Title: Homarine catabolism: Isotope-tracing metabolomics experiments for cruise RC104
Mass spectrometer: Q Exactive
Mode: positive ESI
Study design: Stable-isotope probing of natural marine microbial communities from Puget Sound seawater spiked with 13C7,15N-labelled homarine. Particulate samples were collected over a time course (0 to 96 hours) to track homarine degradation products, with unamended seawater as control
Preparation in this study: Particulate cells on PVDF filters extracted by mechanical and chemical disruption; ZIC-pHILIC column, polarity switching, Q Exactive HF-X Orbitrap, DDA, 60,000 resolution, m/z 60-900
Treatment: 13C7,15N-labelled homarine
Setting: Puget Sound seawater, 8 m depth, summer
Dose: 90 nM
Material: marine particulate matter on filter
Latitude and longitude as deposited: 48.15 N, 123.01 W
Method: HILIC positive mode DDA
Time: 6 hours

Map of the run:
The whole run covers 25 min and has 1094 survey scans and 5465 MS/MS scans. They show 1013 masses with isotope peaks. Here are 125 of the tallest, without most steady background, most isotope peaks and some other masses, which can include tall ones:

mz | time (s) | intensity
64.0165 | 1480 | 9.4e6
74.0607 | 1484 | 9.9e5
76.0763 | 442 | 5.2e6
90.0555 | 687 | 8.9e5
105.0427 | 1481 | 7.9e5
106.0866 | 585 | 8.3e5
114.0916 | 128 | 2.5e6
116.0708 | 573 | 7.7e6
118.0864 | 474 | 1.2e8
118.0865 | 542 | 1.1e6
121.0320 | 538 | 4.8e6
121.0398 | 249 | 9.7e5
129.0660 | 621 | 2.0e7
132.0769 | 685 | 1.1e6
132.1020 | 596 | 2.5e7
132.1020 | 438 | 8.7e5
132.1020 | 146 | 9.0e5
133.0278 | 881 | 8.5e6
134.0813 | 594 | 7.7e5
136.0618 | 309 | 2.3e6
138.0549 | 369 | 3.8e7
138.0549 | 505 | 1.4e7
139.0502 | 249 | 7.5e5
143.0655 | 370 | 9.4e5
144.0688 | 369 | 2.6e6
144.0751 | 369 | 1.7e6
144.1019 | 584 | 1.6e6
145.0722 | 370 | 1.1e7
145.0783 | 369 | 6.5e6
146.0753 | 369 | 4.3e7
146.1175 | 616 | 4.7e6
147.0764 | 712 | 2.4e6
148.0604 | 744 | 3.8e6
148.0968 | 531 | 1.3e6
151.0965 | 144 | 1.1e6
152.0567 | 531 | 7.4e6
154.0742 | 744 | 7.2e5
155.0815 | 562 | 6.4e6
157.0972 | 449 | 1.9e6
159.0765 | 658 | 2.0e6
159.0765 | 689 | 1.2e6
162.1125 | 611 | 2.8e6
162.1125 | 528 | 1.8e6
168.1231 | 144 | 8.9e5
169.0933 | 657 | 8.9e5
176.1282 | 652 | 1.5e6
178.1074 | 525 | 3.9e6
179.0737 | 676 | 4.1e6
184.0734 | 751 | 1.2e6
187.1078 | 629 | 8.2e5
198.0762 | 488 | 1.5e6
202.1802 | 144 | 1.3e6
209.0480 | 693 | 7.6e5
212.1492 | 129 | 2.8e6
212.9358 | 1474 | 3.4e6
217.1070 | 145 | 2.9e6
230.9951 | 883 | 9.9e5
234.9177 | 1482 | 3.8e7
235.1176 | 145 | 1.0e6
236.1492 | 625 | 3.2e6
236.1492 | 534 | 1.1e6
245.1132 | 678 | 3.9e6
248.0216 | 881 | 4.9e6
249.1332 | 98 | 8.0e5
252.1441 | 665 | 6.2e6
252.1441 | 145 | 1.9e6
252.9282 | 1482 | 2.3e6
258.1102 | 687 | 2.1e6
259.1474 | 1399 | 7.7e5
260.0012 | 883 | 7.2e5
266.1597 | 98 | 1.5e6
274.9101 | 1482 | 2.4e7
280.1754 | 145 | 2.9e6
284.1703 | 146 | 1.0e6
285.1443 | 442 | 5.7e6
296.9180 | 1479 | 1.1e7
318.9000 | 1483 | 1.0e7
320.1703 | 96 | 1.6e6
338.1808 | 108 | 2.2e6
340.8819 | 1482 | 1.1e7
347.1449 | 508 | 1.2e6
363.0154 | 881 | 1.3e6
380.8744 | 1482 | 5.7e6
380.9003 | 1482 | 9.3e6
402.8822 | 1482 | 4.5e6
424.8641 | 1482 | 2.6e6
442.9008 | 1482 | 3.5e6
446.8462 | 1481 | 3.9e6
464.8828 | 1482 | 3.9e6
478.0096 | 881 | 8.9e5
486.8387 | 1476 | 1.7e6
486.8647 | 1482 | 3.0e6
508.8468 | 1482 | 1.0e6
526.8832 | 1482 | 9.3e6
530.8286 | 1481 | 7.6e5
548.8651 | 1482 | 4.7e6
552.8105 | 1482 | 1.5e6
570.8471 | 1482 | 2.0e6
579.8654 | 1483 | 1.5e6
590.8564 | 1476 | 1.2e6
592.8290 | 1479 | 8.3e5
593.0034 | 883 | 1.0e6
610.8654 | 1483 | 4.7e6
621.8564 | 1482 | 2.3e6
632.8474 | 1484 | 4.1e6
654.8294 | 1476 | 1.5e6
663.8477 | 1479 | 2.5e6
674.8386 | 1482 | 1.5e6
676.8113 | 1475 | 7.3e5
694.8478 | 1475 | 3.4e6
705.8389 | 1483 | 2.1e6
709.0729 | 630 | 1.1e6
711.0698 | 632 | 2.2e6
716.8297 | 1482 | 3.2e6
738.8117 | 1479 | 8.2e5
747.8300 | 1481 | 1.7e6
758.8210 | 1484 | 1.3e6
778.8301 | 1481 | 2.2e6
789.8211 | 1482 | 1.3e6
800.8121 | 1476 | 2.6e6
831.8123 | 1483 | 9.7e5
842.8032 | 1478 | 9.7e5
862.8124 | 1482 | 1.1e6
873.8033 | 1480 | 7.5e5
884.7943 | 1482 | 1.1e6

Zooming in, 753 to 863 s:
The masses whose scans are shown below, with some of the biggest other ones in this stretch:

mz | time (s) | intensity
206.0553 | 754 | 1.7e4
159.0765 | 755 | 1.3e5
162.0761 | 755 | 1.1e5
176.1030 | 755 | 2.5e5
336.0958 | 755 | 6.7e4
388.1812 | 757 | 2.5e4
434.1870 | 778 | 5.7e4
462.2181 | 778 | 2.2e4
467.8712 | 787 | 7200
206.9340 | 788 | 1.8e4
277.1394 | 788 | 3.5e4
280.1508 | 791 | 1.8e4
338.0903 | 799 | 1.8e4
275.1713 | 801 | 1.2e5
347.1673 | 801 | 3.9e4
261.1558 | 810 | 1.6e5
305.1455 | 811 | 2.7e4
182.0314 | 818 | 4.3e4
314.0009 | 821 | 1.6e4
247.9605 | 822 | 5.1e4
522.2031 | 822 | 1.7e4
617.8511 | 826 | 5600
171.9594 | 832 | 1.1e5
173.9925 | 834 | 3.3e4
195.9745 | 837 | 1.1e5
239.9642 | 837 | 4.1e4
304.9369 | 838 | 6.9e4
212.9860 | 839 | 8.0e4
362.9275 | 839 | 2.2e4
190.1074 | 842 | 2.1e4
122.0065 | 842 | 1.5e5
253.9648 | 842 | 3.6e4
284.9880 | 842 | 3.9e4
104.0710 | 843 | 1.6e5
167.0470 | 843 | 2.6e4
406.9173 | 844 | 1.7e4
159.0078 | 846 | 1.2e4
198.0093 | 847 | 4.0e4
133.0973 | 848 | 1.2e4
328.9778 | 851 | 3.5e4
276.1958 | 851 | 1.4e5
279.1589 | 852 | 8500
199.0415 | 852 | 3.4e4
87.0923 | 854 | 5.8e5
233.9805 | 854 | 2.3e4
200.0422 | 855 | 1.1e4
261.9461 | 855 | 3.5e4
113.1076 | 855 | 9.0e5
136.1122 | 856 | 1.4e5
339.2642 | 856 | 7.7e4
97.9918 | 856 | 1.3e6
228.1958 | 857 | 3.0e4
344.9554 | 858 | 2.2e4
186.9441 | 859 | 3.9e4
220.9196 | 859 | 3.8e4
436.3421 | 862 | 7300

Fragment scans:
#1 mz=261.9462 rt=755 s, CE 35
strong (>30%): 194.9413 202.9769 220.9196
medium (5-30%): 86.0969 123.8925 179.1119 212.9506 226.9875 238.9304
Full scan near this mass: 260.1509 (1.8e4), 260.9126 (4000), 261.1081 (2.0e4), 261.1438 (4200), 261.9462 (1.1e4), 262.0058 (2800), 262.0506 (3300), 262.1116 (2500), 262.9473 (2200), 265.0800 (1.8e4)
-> Likely inorganic or metal-containing ion. (p = 0.80)

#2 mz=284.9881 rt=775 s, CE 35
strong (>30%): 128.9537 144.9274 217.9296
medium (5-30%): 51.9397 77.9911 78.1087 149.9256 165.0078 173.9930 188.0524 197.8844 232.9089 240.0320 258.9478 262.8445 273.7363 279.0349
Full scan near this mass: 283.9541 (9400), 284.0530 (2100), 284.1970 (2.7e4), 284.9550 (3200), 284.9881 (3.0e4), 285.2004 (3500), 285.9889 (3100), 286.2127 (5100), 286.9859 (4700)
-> Likely inorganic or metal-containing ion. (p = 0.65)

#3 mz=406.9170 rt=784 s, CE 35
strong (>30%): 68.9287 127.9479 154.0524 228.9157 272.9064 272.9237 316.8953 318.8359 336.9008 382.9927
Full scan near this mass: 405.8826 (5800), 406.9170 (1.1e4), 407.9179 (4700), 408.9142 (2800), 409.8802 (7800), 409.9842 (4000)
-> Likely inorganic or metal-containing ion. (p = 0.65)

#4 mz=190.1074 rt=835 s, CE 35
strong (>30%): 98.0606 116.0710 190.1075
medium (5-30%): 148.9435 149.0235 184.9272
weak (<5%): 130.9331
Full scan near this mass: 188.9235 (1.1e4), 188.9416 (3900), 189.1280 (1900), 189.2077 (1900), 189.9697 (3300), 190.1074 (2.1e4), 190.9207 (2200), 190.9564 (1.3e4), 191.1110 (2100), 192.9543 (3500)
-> Composition C8H16NO4+; not identified further. (p = 1.00). Class: Carboxylic acids and derivatives.
Assigned peaks:
  m/z 98.0606 C5H8NO+
  m/z 116.0710 C5H10NO2+
  m/z 190.1075 C8H16NO4+ precursor

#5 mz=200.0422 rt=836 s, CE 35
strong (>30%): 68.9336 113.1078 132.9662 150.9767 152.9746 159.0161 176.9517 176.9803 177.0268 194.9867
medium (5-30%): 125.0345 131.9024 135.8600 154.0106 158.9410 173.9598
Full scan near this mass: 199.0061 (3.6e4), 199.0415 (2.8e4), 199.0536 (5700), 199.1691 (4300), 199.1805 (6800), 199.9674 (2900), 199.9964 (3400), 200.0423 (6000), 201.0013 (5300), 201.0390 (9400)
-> Likely inorganic or metal-containing ion. (p = 0.65) The spectrum may be mixed.

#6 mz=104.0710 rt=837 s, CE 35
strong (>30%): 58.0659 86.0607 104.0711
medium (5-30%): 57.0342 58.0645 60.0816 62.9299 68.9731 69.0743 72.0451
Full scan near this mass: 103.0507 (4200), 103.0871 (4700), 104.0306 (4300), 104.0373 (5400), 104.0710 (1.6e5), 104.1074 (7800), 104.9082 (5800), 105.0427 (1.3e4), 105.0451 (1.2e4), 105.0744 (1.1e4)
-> C4H10NO2+; most likely C4H9NO2 as [M+H]+. No structure assigned. (p = 0.93). Class: Carboxylic acids and derivatives.
Chance of each structure for C4H9NO2 [M+H]+:
  3-aminoisobutanoic acid, CC(CN)C(=O)O: 0.44
  not listed: 0.56
Assigned peaks:
  m/z 57.0342 C3H5O+
  m/z 58.0645 C3H8N+
  m/z 58.0659 C3H8N+
  m/z 60.0816 C3H10N+
  m/z 72.0451 C3H6NO+
  m/z 86.0607 C4H8NO+
  m/z 104.0711 C4H10NO2+ precursor

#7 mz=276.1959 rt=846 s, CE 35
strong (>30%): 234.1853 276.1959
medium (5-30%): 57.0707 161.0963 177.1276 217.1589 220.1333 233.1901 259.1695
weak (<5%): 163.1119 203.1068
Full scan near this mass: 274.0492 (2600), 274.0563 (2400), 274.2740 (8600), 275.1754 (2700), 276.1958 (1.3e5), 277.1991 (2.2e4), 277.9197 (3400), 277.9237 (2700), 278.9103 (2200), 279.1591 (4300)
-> Composition C17H26NO2+; not identified further. (p = 0.93).
Chance of each structure for C17H25NO2 [M+H]+:
  CC(C)(C)c1cc(C2CC(=O)N2)cc(C(C)(C)C)c1O (in silico): 0.10
  3-(3,5-ditert-butyl-2-hydroxyphenyl)prop-2-enamide, CC(C)(C)c1cc(C=CC(N)=O)c(O)c(C(C)(C)C)c1: 0.03
  not listed: 0.87
Assigned peaks:
  m/z 57.0707 C4H9+
  m/z 161.0963 C11H13O+
  m/z 177.1276 C12H17O+
  m/z 203.1068 C13H15O2+
  m/z 217.1589 C15H21O+
  m/z 220.1333 C13H18NO2+
  m/z 233.1901 C16H25O+
  m/z 234.1853 C15H24NO+
  m/z 259.1695 C17H23O2+
  m/z 276.1959 C17H26NO2+ precursor

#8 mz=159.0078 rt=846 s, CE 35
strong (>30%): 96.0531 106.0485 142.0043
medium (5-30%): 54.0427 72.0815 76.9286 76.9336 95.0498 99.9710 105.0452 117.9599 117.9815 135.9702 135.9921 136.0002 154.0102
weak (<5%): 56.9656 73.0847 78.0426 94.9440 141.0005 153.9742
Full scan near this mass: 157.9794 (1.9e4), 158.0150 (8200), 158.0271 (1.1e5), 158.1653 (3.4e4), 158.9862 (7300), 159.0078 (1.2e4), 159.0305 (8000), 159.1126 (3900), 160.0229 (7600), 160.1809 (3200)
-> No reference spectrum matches. Formula: undetermined. The spectrum may be mixed.

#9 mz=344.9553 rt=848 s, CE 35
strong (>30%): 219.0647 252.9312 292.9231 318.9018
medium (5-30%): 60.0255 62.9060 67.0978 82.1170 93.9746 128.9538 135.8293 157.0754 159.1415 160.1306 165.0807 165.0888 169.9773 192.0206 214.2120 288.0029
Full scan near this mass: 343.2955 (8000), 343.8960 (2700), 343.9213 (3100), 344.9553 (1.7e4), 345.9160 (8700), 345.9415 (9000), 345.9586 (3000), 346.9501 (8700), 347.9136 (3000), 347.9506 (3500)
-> Likely inorganic or metal-containing ion. A better scan would help confirm this. (p = 0.78)

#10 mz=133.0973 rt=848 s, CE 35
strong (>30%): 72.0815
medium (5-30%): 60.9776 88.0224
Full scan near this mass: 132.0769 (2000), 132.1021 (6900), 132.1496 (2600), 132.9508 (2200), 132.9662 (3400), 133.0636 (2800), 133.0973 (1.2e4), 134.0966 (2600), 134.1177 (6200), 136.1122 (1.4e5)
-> C5H13N2O2+; most likely C5H12N2O2 as [M+H]+. No structure assigned. (p = 0.84).
Assigned peaks:
  m/z 72.0815 C4H10N+

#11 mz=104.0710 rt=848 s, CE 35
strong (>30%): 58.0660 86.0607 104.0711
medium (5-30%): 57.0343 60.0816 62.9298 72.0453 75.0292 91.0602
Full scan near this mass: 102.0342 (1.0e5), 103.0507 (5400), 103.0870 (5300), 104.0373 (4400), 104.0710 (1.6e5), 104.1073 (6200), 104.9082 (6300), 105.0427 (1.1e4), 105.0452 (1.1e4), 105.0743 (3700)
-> C4H10NO2+; most likely C4H9NO2 as [M+H]+. No structure assigned. (p = 0.98). Class: Carboxylic acids and derivatives.
Chance of each structure for C4H9NO2 [M+H]+:
  3-aminoisobutanoic acid, CC(CN)C(=O)O: 0.46
  not listed: 0.54
Assigned peaks:
  m/z 57.0343 C3H5O+
  m/z 58.0660 C3H8N+
  m/z 60.0816 C3H10N+
  m/z 72.0453 C3H6NO+
  m/z 86.0607 C4H8NO+
  m/z 104.0711 C4H10NO2+ precursor

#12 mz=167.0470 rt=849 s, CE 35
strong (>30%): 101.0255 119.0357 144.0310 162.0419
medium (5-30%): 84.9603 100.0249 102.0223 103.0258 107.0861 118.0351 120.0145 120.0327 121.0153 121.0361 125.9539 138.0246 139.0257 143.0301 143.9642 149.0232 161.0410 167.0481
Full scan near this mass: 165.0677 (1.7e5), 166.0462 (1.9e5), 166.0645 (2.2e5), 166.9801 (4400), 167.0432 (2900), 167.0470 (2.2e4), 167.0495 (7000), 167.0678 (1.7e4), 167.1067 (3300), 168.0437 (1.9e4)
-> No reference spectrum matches. Formula: undetermined. The spectrum may be mixed.

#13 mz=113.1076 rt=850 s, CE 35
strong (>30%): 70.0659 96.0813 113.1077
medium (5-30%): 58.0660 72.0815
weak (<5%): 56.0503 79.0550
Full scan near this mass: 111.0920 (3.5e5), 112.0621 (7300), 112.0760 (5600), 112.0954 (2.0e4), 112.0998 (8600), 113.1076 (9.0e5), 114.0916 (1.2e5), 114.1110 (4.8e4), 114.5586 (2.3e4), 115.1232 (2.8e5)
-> C6H13N2+; most likely C6H12N2 as [M+H]+. No structure assigned. (p = 0.96).
Assigned peaks:
  m/z 58.0660 C3H8N+
  m/z 70.0659 C4H8N+
  m/z 72.0815 C4H10N+
  m/z 96.0813 C6H10N+
  m/z 113.1077 C6H13N2+ precursor

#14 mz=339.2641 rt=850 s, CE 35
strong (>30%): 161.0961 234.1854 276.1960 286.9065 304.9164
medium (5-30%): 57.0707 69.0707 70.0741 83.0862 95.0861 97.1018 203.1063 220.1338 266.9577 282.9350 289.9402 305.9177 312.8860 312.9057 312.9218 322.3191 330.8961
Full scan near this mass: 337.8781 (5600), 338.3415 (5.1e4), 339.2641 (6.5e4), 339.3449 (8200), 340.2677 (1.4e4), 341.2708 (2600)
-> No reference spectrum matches. Formula: undetermined. Low-mass fragments fit 97.1018 C7H13+, 95.0861 C7H11+, 83.0862 C6H11+.

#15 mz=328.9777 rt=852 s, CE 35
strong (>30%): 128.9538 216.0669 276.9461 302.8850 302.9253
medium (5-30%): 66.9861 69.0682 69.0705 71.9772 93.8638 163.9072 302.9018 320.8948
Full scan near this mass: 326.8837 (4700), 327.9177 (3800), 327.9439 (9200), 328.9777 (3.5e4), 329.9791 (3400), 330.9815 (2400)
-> Likely inorganic or metal-containing ion. A better scan would help confirm this. (p = 0.78)

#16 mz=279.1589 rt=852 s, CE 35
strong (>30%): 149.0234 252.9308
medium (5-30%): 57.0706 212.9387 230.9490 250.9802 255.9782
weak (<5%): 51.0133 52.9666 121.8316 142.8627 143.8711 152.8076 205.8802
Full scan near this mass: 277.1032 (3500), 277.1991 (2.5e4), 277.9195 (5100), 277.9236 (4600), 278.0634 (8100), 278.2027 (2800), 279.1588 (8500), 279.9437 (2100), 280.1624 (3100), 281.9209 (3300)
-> C16H23O4+; most likely C16H22O4 as [M+H]+. No structure assigned. Some main peaks are unassigned, so the spectrum may be mixed.

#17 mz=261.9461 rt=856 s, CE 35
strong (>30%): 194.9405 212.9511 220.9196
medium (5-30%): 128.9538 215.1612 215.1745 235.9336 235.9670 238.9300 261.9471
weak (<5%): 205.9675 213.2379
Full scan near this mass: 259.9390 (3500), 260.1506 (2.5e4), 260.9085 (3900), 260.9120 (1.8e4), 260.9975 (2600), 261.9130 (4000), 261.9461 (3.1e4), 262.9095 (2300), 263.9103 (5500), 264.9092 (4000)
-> Likely inorganic or metal-containing ion. (p = 0.80)

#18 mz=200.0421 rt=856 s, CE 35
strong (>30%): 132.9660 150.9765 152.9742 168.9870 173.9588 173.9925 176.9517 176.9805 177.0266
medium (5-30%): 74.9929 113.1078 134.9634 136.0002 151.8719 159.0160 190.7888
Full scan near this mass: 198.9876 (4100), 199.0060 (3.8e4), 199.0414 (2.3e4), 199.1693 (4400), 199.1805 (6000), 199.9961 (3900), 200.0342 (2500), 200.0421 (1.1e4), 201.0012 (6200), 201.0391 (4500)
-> Likely inorganic or metal-containing ion. (p = 0.65)

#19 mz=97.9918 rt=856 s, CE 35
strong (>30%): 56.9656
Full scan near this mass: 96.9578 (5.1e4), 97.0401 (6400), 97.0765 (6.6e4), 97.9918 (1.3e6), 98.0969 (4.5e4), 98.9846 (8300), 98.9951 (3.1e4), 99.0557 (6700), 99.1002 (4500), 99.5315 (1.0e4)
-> Likely inorganic or metal-containing ion. A better scan would help confirm this. (p = 0.78)

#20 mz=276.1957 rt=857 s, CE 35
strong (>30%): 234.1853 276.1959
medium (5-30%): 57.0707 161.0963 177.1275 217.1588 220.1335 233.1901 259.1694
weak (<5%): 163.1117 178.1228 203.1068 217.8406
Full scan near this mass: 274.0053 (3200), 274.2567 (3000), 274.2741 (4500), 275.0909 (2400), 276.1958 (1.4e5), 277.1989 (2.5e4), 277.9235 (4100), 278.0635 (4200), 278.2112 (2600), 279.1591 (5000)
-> Composition C17H26NO2+; not identified further. (p = 0.93).
Chance of each structure for C17H25NO2 [M+H]+:
  CC(C)(C)c1cc(C2CC(=O)N2)cc(C(C)(C)C)c1O (in silico): 0.10
  3-(3,5-ditert-butyl-2-hydroxyphenyl)prop-2-enamide, CC(C)(C)c1cc(C=CC(N)=O)c(O)c(C(C)(C)C)c1: 0.03
  not listed: 0.87
Assigned peaks:
  m/z 57.0707 C4H9+
  m/z 161.0963 C11H13O+
  m/z 177.1275 C12H17O+
  m/z 203.1068 C13H15O2+
  m/z 217.1588 C15H21O+
  m/z 220.1335 C13H18NO2+
  m/z 233.1901 C16H25O+
  m/z 234.1853 C15H24NO+
  m/z 259.1694 C17H23O2+
  m/z 276.1959 C17H26NO2+ precursor

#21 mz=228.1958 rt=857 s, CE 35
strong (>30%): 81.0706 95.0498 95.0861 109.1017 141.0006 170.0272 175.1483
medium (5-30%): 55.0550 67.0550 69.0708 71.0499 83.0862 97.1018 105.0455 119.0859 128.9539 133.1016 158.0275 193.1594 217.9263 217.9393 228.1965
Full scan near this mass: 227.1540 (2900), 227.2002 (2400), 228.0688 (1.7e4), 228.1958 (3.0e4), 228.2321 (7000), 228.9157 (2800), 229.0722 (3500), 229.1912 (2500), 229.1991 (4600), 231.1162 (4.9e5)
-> Composition C13H26NO2+; not identified further. (p = 1.00).
Assigned peaks:
  m/z 55.0550 C4H7+
  m/z 67.0550 C5H7+
  m/z 69.0708 C5H9+
  m/z 71.0499 C4H7O+
  m/z 81.0706 C6H9+
  m/z 83.0862 C6H11+
  m/z 95.0498 C6H7O+
  m/z 95.0861 C7H11+
  m/z 97.1018 C7H13+
  m/z 109.1017 C8H13+
  m/z 119.0859 C9H11+
  m/z 133.1016 C10H13+
  m/z 175.1483 C13H19+
  m/z 193.1594 C13H21O+
  m/z 228.1965 C13H26NO2+ precursor

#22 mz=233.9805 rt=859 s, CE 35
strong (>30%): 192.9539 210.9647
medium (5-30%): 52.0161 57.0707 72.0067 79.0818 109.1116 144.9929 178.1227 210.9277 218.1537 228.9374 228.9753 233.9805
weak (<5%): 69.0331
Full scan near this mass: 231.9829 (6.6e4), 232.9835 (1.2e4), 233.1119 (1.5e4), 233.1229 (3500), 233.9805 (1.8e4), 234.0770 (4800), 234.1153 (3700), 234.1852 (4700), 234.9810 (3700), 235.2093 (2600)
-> Likely inorganic or metal-containing ion. (p = 0.80)

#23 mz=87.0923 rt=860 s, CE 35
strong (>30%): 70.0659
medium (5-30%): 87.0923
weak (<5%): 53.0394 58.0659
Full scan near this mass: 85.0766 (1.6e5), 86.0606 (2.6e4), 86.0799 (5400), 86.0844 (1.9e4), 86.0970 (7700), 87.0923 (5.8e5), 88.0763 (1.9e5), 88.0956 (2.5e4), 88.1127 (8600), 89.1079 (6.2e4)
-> C4H11N2+; most likely C4H10N2 as [M+H]+. No structure assigned. (p = 0.87).
Assigned peaks:
  m/z 70.0659 C4H8N+
  m/z 87.0923 C4H11N2+ precursor

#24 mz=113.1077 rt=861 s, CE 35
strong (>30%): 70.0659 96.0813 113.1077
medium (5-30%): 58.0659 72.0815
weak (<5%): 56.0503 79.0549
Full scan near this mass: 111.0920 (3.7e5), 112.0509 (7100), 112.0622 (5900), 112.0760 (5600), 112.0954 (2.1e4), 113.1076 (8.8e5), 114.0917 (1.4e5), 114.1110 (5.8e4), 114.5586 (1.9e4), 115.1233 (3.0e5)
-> C6H13N2+; most likely C6H12N2 as [M+H]+. No structure assigned. (p = 0.96).
Assigned peaks:
  m/z 56.0503 C3H6N+
  m/z 58.0659 C3H8N+
  m/z 70.0659 C4H8N+
  m/z 72.0815 C4H10N+
  m/z 96.0813 C6H10N+
  m/z 113.1077 C6H13N2+ precursor

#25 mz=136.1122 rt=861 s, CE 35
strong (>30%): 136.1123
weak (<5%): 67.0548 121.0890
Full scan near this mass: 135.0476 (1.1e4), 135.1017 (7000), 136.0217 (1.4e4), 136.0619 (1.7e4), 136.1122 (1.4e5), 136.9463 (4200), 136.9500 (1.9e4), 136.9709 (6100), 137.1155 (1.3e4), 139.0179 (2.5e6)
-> Composition C9H14N+; not identified further. (p = 1.00).
Assigned peaks:
  m/z 67.0548 C5H7+
  m/z 121.0890 C8H11N+•
  m/z 136.1123 C9H14N+ precursor

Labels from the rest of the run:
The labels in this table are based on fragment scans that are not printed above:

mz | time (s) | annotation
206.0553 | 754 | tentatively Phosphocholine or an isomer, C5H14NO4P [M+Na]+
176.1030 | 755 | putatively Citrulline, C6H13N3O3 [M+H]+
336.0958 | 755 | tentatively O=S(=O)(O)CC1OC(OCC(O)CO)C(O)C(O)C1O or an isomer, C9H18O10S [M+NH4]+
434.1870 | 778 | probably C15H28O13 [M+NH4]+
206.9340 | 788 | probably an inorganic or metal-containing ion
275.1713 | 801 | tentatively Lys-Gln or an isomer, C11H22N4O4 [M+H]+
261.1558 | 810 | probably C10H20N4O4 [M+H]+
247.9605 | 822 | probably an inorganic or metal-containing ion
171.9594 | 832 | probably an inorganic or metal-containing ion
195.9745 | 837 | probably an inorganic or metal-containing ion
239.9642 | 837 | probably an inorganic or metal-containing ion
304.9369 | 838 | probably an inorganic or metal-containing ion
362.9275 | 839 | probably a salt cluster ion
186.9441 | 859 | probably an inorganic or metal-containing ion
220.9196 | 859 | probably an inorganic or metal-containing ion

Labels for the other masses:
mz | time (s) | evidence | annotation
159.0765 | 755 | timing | probably [M+H-NH3]+ of the molecule that gives 176.1030 (putatively Citrulline)
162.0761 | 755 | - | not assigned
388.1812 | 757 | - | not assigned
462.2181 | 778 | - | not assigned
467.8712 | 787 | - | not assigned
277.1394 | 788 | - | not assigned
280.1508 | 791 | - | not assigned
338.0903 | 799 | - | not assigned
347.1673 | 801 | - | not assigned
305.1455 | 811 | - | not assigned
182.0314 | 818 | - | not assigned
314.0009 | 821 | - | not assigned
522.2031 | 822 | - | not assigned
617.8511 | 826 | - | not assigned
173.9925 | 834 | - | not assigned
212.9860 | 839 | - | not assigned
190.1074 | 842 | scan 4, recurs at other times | C8H16NO4+ (perhaps background, or a peak's tail)
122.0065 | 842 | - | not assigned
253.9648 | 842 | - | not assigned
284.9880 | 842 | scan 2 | probably an inorganic or metal-containing ion
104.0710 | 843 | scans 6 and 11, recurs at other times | probably C4H9NO2 [M+H]+ (perhaps background, or a peak's tail)
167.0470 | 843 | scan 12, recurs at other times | not assigned (perhaps background, or a peak's tail)
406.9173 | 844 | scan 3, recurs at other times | probably an inorganic or metal-containing ion (perhaps background, or a peak's tail)
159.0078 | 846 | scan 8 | not assigned
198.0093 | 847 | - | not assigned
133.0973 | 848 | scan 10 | probably C5H12N2O2 [M+H]+
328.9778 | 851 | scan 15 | probably an inorganic or metal-containing ion
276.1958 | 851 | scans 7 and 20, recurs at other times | C17H26NO2+ (perhaps background, or a peak's tail)
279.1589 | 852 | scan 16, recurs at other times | probably C16H22O4 [M+H]+ (the spectrum may be mixed) (perhaps background, or a peak's tail)
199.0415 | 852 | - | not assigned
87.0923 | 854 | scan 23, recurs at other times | probably C4H10N2 [M+H]+ (perhaps background, or a peak's tail)
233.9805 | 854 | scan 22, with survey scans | probably an isotope peak of 231.9830
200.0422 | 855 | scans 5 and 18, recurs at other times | probably an inorganic or metal-containing ion (perhaps background, or a peak's tail)
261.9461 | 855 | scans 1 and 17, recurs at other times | probably an inorganic or metal-containing ion (perhaps background, or a peak's tail)
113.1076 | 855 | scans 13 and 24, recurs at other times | probably C6H12N2 [M+H]+ (perhaps background, or a peak's tail)
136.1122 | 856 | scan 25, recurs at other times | C9H14N+ (perhaps background, or a peak's tail)
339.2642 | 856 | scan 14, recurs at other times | not assigned (perhaps background, or a peak's tail)
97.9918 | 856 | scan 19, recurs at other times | probably an inorganic or metal-containing ion (perhaps background, or a peak's tail)
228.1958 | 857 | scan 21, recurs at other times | C13H26NO2+ (perhaps background, or a peak's tail)
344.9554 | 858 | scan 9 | probably an inorganic or metal-containing ion
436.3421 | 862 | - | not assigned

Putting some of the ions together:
- At 755 s, 2 masses probably come from one molecule, putatively Citrulline (C6H13N3O3): 176.1030 [M+H]+ and 159.0765 [M+H-NH3]+.